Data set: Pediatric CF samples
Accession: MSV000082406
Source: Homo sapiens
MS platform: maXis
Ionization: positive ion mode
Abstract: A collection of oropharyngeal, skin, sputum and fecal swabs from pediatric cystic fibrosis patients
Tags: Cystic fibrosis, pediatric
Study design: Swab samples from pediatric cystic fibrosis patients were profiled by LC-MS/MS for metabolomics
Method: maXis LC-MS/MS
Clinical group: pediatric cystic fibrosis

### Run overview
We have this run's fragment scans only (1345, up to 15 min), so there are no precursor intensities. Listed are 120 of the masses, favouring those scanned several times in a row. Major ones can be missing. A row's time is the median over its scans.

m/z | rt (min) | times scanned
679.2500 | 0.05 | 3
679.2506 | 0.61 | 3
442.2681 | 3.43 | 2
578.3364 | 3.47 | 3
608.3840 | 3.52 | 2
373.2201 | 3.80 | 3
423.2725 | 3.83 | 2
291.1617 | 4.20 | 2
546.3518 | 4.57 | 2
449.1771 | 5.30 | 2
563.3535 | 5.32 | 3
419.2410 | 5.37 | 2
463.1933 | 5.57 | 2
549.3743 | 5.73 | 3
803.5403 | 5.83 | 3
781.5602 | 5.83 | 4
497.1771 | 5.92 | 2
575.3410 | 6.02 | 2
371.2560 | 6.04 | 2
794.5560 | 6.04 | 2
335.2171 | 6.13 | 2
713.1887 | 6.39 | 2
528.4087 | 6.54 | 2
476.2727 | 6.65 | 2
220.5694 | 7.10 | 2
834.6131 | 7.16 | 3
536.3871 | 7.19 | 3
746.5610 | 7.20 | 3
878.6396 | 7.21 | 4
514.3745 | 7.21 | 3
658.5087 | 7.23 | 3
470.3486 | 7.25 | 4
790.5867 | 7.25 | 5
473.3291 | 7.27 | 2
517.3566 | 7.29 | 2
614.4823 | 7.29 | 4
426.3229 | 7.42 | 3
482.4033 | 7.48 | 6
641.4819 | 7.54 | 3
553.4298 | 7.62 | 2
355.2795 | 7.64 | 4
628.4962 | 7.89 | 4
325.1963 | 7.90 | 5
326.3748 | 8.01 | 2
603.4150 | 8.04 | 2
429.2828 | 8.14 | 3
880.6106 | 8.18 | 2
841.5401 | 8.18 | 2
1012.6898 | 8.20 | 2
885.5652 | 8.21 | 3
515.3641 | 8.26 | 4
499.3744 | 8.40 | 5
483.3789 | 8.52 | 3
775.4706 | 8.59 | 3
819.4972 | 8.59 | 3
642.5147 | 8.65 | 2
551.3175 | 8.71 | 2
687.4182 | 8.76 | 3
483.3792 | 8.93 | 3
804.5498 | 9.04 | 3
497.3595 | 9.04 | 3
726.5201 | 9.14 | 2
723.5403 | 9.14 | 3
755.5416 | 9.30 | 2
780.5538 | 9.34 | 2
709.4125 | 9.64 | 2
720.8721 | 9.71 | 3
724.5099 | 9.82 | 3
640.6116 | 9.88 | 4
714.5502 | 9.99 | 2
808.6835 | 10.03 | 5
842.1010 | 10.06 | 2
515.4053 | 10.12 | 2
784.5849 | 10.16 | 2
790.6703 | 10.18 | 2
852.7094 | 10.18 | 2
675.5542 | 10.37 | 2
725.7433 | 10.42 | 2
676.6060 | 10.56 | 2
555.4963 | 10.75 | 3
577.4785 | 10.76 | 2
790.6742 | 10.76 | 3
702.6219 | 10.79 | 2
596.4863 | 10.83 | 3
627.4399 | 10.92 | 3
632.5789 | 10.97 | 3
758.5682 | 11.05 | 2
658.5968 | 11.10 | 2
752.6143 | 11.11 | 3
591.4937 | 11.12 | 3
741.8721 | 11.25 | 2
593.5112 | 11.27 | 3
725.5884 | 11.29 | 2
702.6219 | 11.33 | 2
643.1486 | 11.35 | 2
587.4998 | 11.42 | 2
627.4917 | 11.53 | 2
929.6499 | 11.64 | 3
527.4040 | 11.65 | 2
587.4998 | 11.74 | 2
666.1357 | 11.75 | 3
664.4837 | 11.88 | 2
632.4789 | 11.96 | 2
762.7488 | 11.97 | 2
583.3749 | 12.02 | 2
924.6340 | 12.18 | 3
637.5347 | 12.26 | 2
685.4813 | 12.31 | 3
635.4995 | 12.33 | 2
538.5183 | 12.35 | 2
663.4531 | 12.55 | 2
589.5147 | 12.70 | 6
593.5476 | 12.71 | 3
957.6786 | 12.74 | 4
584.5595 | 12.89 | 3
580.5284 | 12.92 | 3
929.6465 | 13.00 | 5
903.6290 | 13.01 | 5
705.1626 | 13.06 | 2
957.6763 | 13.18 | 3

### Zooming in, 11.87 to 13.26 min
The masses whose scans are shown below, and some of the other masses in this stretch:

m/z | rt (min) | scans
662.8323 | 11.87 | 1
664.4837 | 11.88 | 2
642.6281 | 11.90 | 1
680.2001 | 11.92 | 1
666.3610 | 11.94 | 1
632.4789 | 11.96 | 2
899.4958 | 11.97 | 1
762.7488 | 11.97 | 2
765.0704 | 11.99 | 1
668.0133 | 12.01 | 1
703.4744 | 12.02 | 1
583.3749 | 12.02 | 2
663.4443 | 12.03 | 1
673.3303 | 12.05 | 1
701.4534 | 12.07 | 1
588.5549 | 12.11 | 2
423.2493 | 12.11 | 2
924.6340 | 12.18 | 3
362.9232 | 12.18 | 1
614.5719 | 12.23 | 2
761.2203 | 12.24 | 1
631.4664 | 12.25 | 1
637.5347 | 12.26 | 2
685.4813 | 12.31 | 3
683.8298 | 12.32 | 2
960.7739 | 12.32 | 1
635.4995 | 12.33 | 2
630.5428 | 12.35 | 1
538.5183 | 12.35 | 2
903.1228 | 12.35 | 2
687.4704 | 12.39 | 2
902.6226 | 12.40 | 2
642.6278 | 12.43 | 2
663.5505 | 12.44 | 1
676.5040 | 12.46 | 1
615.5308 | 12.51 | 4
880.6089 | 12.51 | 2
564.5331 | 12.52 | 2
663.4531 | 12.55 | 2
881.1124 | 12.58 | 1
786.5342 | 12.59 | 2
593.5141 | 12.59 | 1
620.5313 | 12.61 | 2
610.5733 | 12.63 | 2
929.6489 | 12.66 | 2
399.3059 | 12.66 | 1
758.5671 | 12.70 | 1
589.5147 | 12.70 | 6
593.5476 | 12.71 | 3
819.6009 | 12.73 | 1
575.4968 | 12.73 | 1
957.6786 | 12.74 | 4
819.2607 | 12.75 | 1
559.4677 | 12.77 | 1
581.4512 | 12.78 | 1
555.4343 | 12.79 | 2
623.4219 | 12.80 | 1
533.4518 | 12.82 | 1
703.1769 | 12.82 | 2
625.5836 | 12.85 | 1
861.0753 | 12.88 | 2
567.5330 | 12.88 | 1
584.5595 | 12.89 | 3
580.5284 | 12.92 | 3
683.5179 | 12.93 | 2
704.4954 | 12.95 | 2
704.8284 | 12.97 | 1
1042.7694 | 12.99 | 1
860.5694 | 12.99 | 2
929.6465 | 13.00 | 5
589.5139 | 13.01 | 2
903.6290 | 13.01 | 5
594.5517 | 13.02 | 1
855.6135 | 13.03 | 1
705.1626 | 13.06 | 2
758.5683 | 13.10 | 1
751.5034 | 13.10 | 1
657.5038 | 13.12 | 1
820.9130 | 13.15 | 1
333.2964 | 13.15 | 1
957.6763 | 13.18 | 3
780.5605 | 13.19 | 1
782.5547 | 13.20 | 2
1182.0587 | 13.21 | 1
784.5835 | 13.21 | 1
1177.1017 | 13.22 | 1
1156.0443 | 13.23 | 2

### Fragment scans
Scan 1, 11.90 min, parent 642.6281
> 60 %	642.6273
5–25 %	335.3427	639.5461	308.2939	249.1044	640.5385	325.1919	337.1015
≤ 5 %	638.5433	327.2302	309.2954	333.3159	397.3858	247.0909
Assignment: Best ion formula, uncertain: C42H80N3O+.

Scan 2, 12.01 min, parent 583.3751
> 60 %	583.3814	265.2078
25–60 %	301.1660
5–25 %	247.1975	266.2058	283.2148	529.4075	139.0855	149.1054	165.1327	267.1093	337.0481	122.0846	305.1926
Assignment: No confident formula. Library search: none.

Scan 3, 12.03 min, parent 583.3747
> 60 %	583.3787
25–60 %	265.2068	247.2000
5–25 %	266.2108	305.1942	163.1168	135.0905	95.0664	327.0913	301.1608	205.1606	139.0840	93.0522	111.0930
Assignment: Small ions: 135.0905 C8H11N2+. No confident formula. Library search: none.

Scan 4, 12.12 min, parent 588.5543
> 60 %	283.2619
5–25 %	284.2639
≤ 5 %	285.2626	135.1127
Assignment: C35H74NO5+; most likely C35H70O5 as [M+NH4]+. No structure assigned.
Chance of each structure for C35H70O5 [M+NH4]+:
  2-[2-(2-tridecoxyethoxy)ethoxy]ethyl hexadecanoate, CCCCCCCCCCCCCCCC(=O)OCCOCCOCCOCCCCCCCCCCCCC: 52%
  other: 48%
Fragment ions:
  283.2619: C18H35O2+

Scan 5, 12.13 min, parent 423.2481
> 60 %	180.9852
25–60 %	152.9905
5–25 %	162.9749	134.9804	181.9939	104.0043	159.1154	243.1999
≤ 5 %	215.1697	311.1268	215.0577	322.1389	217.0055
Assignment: Best ion formula, uncertain: C20H40O7P+. A better scan would help confirm this.

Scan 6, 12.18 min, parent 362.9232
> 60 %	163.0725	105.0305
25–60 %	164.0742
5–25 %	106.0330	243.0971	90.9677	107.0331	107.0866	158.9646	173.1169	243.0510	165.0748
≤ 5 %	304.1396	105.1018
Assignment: Small ions: 107.0331 C3H7O4+. No confident formula. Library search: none.

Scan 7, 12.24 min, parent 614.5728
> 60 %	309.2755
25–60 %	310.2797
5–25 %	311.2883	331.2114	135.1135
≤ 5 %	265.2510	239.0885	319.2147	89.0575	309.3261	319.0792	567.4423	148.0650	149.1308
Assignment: Best ion formula, uncertain: C37H76NO5+. A better scan would help confirm this. Some main peaks are unassigned, so the spectrum may be mixed.

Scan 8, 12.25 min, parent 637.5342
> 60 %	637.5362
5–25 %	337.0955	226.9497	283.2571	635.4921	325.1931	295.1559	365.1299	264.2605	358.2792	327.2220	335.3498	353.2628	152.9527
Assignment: Best ion formula, uncertain: C39H73O6+. A better scan would help confirm this.

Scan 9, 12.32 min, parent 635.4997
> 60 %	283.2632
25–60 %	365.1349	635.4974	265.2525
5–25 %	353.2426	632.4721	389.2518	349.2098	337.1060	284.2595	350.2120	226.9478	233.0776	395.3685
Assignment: Best ion formula, uncertain: C40H68NaO4+. A better scan would help confirm this.

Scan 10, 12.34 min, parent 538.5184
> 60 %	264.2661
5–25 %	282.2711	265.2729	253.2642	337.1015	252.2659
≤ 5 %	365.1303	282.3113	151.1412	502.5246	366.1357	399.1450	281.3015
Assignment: Ion formula C34H68NO3+; adduct and structure open. A better scan would help confirm this.

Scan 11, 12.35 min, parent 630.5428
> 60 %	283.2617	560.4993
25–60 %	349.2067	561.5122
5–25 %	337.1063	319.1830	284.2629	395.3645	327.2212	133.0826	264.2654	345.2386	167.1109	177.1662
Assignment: Best ion formula, uncertain: C40H72NO4+. Another ion of the same compound would help confirm this.
Fragment ions:
  283.2617: C18H35O2+
  395.3645: C29H47+
  560.4993: C36H66NO3+ (C4H6O lost)
  561.5122: C36H67NO3+•

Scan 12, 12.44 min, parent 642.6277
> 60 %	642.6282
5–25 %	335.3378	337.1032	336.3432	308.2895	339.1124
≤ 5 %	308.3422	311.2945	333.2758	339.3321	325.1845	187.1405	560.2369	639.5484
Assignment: Best ion formula, uncertain: C42H80N3O+.

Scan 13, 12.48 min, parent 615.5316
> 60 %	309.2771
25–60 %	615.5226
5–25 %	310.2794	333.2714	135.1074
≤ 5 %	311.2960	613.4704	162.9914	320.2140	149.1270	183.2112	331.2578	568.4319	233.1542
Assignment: Best ion formula, uncertain: C38H72NaO4+. A better scan would help confirm this.
Chance of each structure for C38H72O4 [M+Na]+:
  2-[(Z)-octadec-9-enoyl]oxyethyl octadecanoate, CCCCCCCCC=CCCCCCCCC(=O)OCCOC(=O)CCCCCCCCCCCCCCCCC: 14%
  ethyl (E)-18-octadecanoyloxyoctadec-9-enoate, CCCCCCCCCCCCCCCCCC(=O)OCCCCCCCCC=CCCCCCCCC(=O)OCC: 13%
  other: 73%

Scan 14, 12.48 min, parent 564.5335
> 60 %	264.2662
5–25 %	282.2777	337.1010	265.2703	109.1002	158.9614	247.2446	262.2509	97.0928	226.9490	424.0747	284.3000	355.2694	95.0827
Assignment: [M+H]+ of Cer 18:1;O2/18:1, C36H69NO3 (rule-based lipid annotation).
Fragment ions:
  109.1002: C8H13+
  262.2509: C18H32N+
  282.2777: C18H36NO+

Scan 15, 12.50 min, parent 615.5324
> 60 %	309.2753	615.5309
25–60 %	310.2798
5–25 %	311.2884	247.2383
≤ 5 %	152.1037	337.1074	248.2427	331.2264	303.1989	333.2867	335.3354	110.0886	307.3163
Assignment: Best ion formula, uncertain: C38H72NaO4+. A better scan would help confirm this.
Chance of each structure for C38H72O4 [M+Na]+:
  2-[(Z)-octadec-9-enoyl]oxyethyl octadecanoate, CCCCCCCCC=CCCCCCCCC(=O)OCCOC(=O)CCCCCCCCCCCCCCCCC: 14%
  ethyl (E)-18-octadecanoyloxyoctadec-9-enoate, CCCCCCCCCCCCCCCCCC(=O)OCCCCCCCCC=CCCCCCCCC(=O)OCC: 13%
  other: 73%
Fragment ions:
  309.2753: C18H38NaO2+
  615.5309: C38H72NaO4+ precursor

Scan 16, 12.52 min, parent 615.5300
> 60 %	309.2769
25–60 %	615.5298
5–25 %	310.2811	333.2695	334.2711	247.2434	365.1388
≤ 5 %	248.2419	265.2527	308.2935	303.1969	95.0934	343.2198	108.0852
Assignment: Best ion formula, uncertain: C38H72NaO4+. A better scan would help confirm this.
Chance of each structure for C38H72O4 [M+Na]+:
  2-[(Z)-octadec-9-enoyl]oxyethyl octadecanoate, CCCCCCCCC=CCCCCCCCC(=O)OCCOC(=O)CCCCCCCCCCCCCCCCC: 14%
  ethyl (E)-18-octadecanoyloxyoctadec-9-enoate, CCCCCCCCCCCCCCCCCC(=O)OCCCCCCCCC=CCCCCCCCC(=O)OCC: 13%
  other: 73%
Fragment ions:
  265.2527: C18H33O+
  615.5298: C38H72NaO4+ precursor

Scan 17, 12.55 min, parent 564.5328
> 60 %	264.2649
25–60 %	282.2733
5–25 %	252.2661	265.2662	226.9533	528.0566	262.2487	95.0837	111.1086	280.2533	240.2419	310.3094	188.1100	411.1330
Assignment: Ion formula C36H70NO3+; adduct and structure open. A better scan would help confirm this. Some main peaks are unassigned, so the spectrum may be mixed.

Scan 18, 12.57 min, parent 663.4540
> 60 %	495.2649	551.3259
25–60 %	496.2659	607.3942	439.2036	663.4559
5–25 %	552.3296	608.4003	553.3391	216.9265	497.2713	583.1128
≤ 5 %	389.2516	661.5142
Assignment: [M+H]+ of C42H63O4P, probably Tris(2,4-di-tert-butylphenyl)phosphate, CC(C)(C)c1ccc(OP(=O)(Oc2ccc(C(C)(C)C)cc2C(C)(C)C)Oc2ccc(C(C)(C)C)cc2C(C)(C)C)c(C(C)(C)C)c1.
Chance of each structure for C42H63O4P [M+H]+:
  Tris(2,4-di-tert-butylphenyl)phosphate, CC(C)(C)c1ccc(OP(=O)(Oc2ccc(C(C)(C)C)cc2C(C)(C)C)Oc2ccc(C(C)(C)C)cc2C(C)(C)C)c(C(C)(C)C)c1: 81%
  other: 19%
Fragment ions:
  439.2036: C26H32O4P+
  495.2649: C30H40O4P+
  551.3259: C34H48O4P+
  663.4559: C42H64O4P+ precursor

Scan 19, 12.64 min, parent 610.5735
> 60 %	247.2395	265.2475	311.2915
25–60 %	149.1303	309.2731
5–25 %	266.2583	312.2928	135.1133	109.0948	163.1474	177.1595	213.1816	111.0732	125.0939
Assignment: Ion formula C38H76NO4+; adduct and structure open. Some main peaks are unassigned, so the spectrum may be mixed.

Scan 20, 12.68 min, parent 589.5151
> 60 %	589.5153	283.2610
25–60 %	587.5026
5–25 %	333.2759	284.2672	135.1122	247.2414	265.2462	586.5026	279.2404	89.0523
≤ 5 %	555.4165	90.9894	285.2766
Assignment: C36H70NaO4+; most likely C36H70O4 as [M+Na]+. No structure assigned. A better scan would help confirm this.
Fragment ions:
  247.2414: C18H31+
  283.2610: C18H35O2+
  285.2766: C18H37O2+
  333.2759: C20H38NaO2+
  589.5153: C36H70NaO4+ precursor

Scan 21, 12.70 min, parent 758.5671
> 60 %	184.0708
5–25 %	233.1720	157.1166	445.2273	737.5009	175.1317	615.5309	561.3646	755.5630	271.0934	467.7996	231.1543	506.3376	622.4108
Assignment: Ion formula C42H81NO8P+; adduct and structure open.

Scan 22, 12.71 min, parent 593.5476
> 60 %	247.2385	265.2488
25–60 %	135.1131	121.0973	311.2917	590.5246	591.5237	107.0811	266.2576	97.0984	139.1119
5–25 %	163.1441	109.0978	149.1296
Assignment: Best ion formula, uncertain: C38H73O4+. Some main peaks are unassigned, so the spectrum may be mixed.

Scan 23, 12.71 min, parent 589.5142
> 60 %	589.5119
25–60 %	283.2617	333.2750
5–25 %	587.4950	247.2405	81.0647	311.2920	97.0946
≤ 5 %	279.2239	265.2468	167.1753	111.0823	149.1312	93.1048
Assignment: C36H70NaO4+; most likely C36H70O4 as [M+Na]+. No structure assigned. A better scan would help confirm this.
Fragment ions:
  149.1312: C11H17+
  247.2405: C18H31+
  283.2617: C18H35O2+
  311.2920: C20H39O2+
  333.2750: C20H38NaO2+
  589.5119: C36H70NaO4+ precursor

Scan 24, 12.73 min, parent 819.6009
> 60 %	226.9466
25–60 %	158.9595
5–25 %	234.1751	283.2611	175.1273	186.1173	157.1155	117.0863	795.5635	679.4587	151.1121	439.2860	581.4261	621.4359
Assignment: Small ions: 151.1121 C10H15O+. No confident formula. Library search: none.

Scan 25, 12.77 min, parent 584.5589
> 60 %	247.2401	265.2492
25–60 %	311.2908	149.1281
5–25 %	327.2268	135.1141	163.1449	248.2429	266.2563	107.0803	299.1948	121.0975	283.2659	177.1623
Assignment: C36H74NO4+; most likely C36H70O4 as [M+NH4]+. No structure assigned. Some main peaks are unassigned, so the spectrum may be mixed.

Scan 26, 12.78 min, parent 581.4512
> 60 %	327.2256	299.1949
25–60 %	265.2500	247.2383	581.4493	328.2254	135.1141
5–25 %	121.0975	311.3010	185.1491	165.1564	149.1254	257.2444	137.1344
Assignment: Best ion formula, uncertain: C36H62NaO4+. A better scan would help confirm this. Some main peaks are unassigned, so the spectrum may be mixed.

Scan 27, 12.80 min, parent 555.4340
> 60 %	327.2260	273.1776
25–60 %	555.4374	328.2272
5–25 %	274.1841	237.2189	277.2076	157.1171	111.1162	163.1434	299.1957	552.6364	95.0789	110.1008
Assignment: Small ions: 163.1434 C7H19N2O2+, 111.1162 C8H15+. No confident formula. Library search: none.

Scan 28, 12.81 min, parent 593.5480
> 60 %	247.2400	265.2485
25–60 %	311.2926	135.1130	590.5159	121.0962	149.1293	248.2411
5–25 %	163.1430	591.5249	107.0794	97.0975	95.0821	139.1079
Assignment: Best ion formula, uncertain: C38H73O4+. A better scan would help confirm this. Some main peaks are unassigned, so the spectrum may be mixed.

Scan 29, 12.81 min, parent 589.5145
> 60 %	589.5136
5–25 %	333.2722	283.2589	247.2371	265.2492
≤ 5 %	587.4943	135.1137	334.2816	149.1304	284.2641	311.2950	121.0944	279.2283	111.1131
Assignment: Ion formula C36H70NaO4+; adduct and structure open. Another ion of the same compound would help confirm this.

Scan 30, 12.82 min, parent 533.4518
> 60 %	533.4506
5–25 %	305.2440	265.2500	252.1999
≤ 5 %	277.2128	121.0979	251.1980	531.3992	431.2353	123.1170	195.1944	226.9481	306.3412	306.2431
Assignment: C32H62NaO4+; most likely C32H62O4 as [M+Na]+. No structure assigned. Likely class: Fatty Acyls. Another ion of the same compound would help confirm this.
Fragment ions:
  123.1170: C9H15+
  251.1980: C14H28NaO2+
  265.2500: C16H34NaO+
  277.2128: C16H30NaO2+
  305.2440: C18H34NaO2+
  533.4506: C32H62NaO4+ precursor

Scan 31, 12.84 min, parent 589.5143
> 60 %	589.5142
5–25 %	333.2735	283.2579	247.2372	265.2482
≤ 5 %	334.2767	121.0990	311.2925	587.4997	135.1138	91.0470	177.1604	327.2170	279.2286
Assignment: C36H70NaO4+; most likely C36H70O4 as [M+Na]+. No structure assigned.

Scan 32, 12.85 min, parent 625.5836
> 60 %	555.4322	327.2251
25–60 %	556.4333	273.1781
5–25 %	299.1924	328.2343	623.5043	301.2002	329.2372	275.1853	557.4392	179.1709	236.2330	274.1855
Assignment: Best ion formula, uncertain: C38H77N2O4+. Another ion of the same compound would help confirm this. Some main peaks are unassigned, so the spectrum may be mixed.

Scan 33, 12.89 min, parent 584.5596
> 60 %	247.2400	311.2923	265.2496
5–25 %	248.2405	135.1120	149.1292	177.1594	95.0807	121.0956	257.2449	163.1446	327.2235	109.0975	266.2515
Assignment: C36H74NO4+; most likely C36H70O4 as [M+NH4]+. No structure assigned. Some main peaks are unassigned, so the spectrum may be mixed.

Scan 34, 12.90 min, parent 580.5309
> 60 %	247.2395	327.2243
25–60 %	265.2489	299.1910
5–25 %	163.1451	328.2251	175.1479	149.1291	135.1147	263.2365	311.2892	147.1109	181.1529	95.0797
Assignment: Best ion formula, uncertain: C36H70NO4+. A better scan would help confirm this. Some main peaks are unassigned, so the spectrum may be mixed.

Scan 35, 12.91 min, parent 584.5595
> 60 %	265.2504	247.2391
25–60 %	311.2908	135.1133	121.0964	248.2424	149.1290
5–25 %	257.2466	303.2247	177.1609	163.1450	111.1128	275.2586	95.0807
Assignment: C36H74NO4+; most likely C36H70O4 as [M+NH4]+. No structure assigned. Some main peaks are unassigned, so the spectrum may be mixed.

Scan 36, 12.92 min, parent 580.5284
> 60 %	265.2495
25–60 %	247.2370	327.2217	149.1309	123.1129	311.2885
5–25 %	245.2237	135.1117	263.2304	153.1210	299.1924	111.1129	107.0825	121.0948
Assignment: Best ion formula, uncertain: C36H70NO4+. Some main peaks are unassigned, so the spectrum may be mixed.

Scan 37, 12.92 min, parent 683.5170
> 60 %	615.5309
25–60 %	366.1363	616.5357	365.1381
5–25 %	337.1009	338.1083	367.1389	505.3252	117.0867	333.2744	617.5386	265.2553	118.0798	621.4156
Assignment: No confident formula. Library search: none.

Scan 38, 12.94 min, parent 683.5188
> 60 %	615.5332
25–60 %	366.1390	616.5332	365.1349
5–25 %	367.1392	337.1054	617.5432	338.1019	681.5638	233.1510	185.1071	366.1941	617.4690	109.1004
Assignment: Small ions: 109.1004 C8H13+. No confident formula. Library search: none.

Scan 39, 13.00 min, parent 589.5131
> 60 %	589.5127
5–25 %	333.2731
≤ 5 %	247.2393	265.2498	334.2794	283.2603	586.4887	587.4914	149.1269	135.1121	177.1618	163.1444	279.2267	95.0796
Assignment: Best ion formula, uncertain: C33H69N2O6+. Another ion of the same compound would help confirm this.

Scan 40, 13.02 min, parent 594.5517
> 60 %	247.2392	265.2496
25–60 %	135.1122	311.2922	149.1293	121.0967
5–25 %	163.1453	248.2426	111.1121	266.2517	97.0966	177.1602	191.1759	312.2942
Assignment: Best ion formula, uncertain: C38H73O4+. What was isolated is the M+1 isotope of that ion.

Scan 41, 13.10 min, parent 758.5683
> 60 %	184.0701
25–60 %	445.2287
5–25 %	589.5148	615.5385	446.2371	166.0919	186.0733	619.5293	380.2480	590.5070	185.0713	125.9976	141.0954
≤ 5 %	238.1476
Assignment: Ion formula C42H81NO8P+; adduct and structure open.

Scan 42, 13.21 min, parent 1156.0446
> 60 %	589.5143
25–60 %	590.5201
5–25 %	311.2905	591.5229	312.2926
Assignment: Best ion formula, uncertain: C72H140NaO8+. Another ion of the same compound would help confirm this. Some main peaks are unassigned, so the spectrum may be mixed.

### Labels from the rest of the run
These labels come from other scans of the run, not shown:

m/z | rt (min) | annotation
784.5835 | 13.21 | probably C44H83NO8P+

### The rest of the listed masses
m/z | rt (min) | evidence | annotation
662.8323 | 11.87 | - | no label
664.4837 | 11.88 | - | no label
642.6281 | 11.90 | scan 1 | tentatively C42H80N3O+
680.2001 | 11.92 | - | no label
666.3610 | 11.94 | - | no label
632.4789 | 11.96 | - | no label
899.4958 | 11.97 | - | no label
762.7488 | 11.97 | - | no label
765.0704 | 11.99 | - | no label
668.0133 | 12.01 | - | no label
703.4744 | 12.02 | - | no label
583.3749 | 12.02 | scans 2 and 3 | no label
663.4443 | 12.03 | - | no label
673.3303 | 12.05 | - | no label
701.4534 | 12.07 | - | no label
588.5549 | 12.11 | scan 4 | probably C35H70O5 [M+NH4]+
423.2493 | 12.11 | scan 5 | tentatively C20H40O7P+
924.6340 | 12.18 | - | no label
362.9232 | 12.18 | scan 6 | no label
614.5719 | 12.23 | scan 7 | tentatively C37H76NO5+ (the spectrum may be mixed)
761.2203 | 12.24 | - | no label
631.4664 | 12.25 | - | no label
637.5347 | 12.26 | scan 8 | tentatively C39H73O6+
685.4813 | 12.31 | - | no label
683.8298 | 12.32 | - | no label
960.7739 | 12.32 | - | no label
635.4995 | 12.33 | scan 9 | tentatively C40H68NaO4+
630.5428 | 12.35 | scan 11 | tentatively C40H72NO4+
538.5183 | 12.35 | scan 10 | probably C34H68NO3+
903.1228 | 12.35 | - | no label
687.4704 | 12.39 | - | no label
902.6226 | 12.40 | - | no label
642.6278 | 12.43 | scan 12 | tentatively C42H80N3O+
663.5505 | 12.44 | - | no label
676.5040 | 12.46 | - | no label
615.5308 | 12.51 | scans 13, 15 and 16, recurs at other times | tentatively C38H72NaO4+ (perhaps background, or a peak's tail)
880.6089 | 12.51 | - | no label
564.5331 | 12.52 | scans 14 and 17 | Cer 18:1;O2/18:1, C36H69NO3 [M+H]+
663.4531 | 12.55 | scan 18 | likely Tris(2,4-di-tert-butylphenyl)phosphate, C42H63O4P [M+H]+, usually a lab contaminant
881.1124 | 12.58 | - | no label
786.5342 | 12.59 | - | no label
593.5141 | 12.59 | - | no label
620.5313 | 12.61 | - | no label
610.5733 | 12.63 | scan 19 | probably C38H76NO4+ (the spectrum may be mixed)
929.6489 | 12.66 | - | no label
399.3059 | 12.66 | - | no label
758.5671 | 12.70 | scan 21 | probably C42H81NO8P+
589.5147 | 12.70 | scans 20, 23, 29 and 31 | probably C36H70O4 [M+Na]+
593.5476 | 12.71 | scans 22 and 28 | tentatively C38H73O4+ (the spectrum may be mixed)
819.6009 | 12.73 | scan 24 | no label
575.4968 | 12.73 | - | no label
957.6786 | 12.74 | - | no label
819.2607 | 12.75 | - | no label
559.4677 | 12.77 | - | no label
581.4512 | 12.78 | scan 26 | tentatively C36H62NaO4+ (the spectrum may be mixed)
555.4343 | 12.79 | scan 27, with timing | probably [M+2Na-H]+ of the molecule that gives 533.4518 (C32H62O4)
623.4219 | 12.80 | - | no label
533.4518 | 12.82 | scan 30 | probably C32H62O4 [M+Na]+
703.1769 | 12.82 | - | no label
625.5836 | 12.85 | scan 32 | tentatively C38H77N2O4+ (the spectrum may be mixed)
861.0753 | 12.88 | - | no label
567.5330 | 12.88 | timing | probably [M+H]+ of the molecule that gives 584.5595 (C36H70O4)
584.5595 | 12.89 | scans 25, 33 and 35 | probably C36H70O4 [M+NH4]+ (the spectrum may be mixed)
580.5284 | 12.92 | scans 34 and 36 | tentatively C36H70NO4+ (the spectrum may be mixed)
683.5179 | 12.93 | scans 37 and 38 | no label
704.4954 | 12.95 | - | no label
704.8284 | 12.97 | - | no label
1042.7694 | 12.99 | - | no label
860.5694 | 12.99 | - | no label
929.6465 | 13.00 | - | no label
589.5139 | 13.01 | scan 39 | tentatively C33H69N2O6+
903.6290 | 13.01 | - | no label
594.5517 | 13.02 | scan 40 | perhaps an isotope peak of C38H73O4+
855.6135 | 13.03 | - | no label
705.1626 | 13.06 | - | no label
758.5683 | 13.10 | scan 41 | probably C42H81NO8P+
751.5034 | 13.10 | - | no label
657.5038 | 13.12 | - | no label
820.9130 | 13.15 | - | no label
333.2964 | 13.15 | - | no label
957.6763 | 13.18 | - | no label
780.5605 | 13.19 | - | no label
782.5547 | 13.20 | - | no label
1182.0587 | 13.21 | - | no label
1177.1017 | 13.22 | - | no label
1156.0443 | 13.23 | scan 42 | tentatively C72H140NaO8+ (the spectrum may be mixed)

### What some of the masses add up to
- At 12.82 min, 2 masses probably come from one molecule, C32H62O4: 533.4518 [M+Na]+ and 555.4343 [M+2Na-H]+.
- At 12.89 min, 2 masses probably come from one molecule, C36H70O4: 584.5595 [M+NH4]+ and 567.5330 [M+H]+.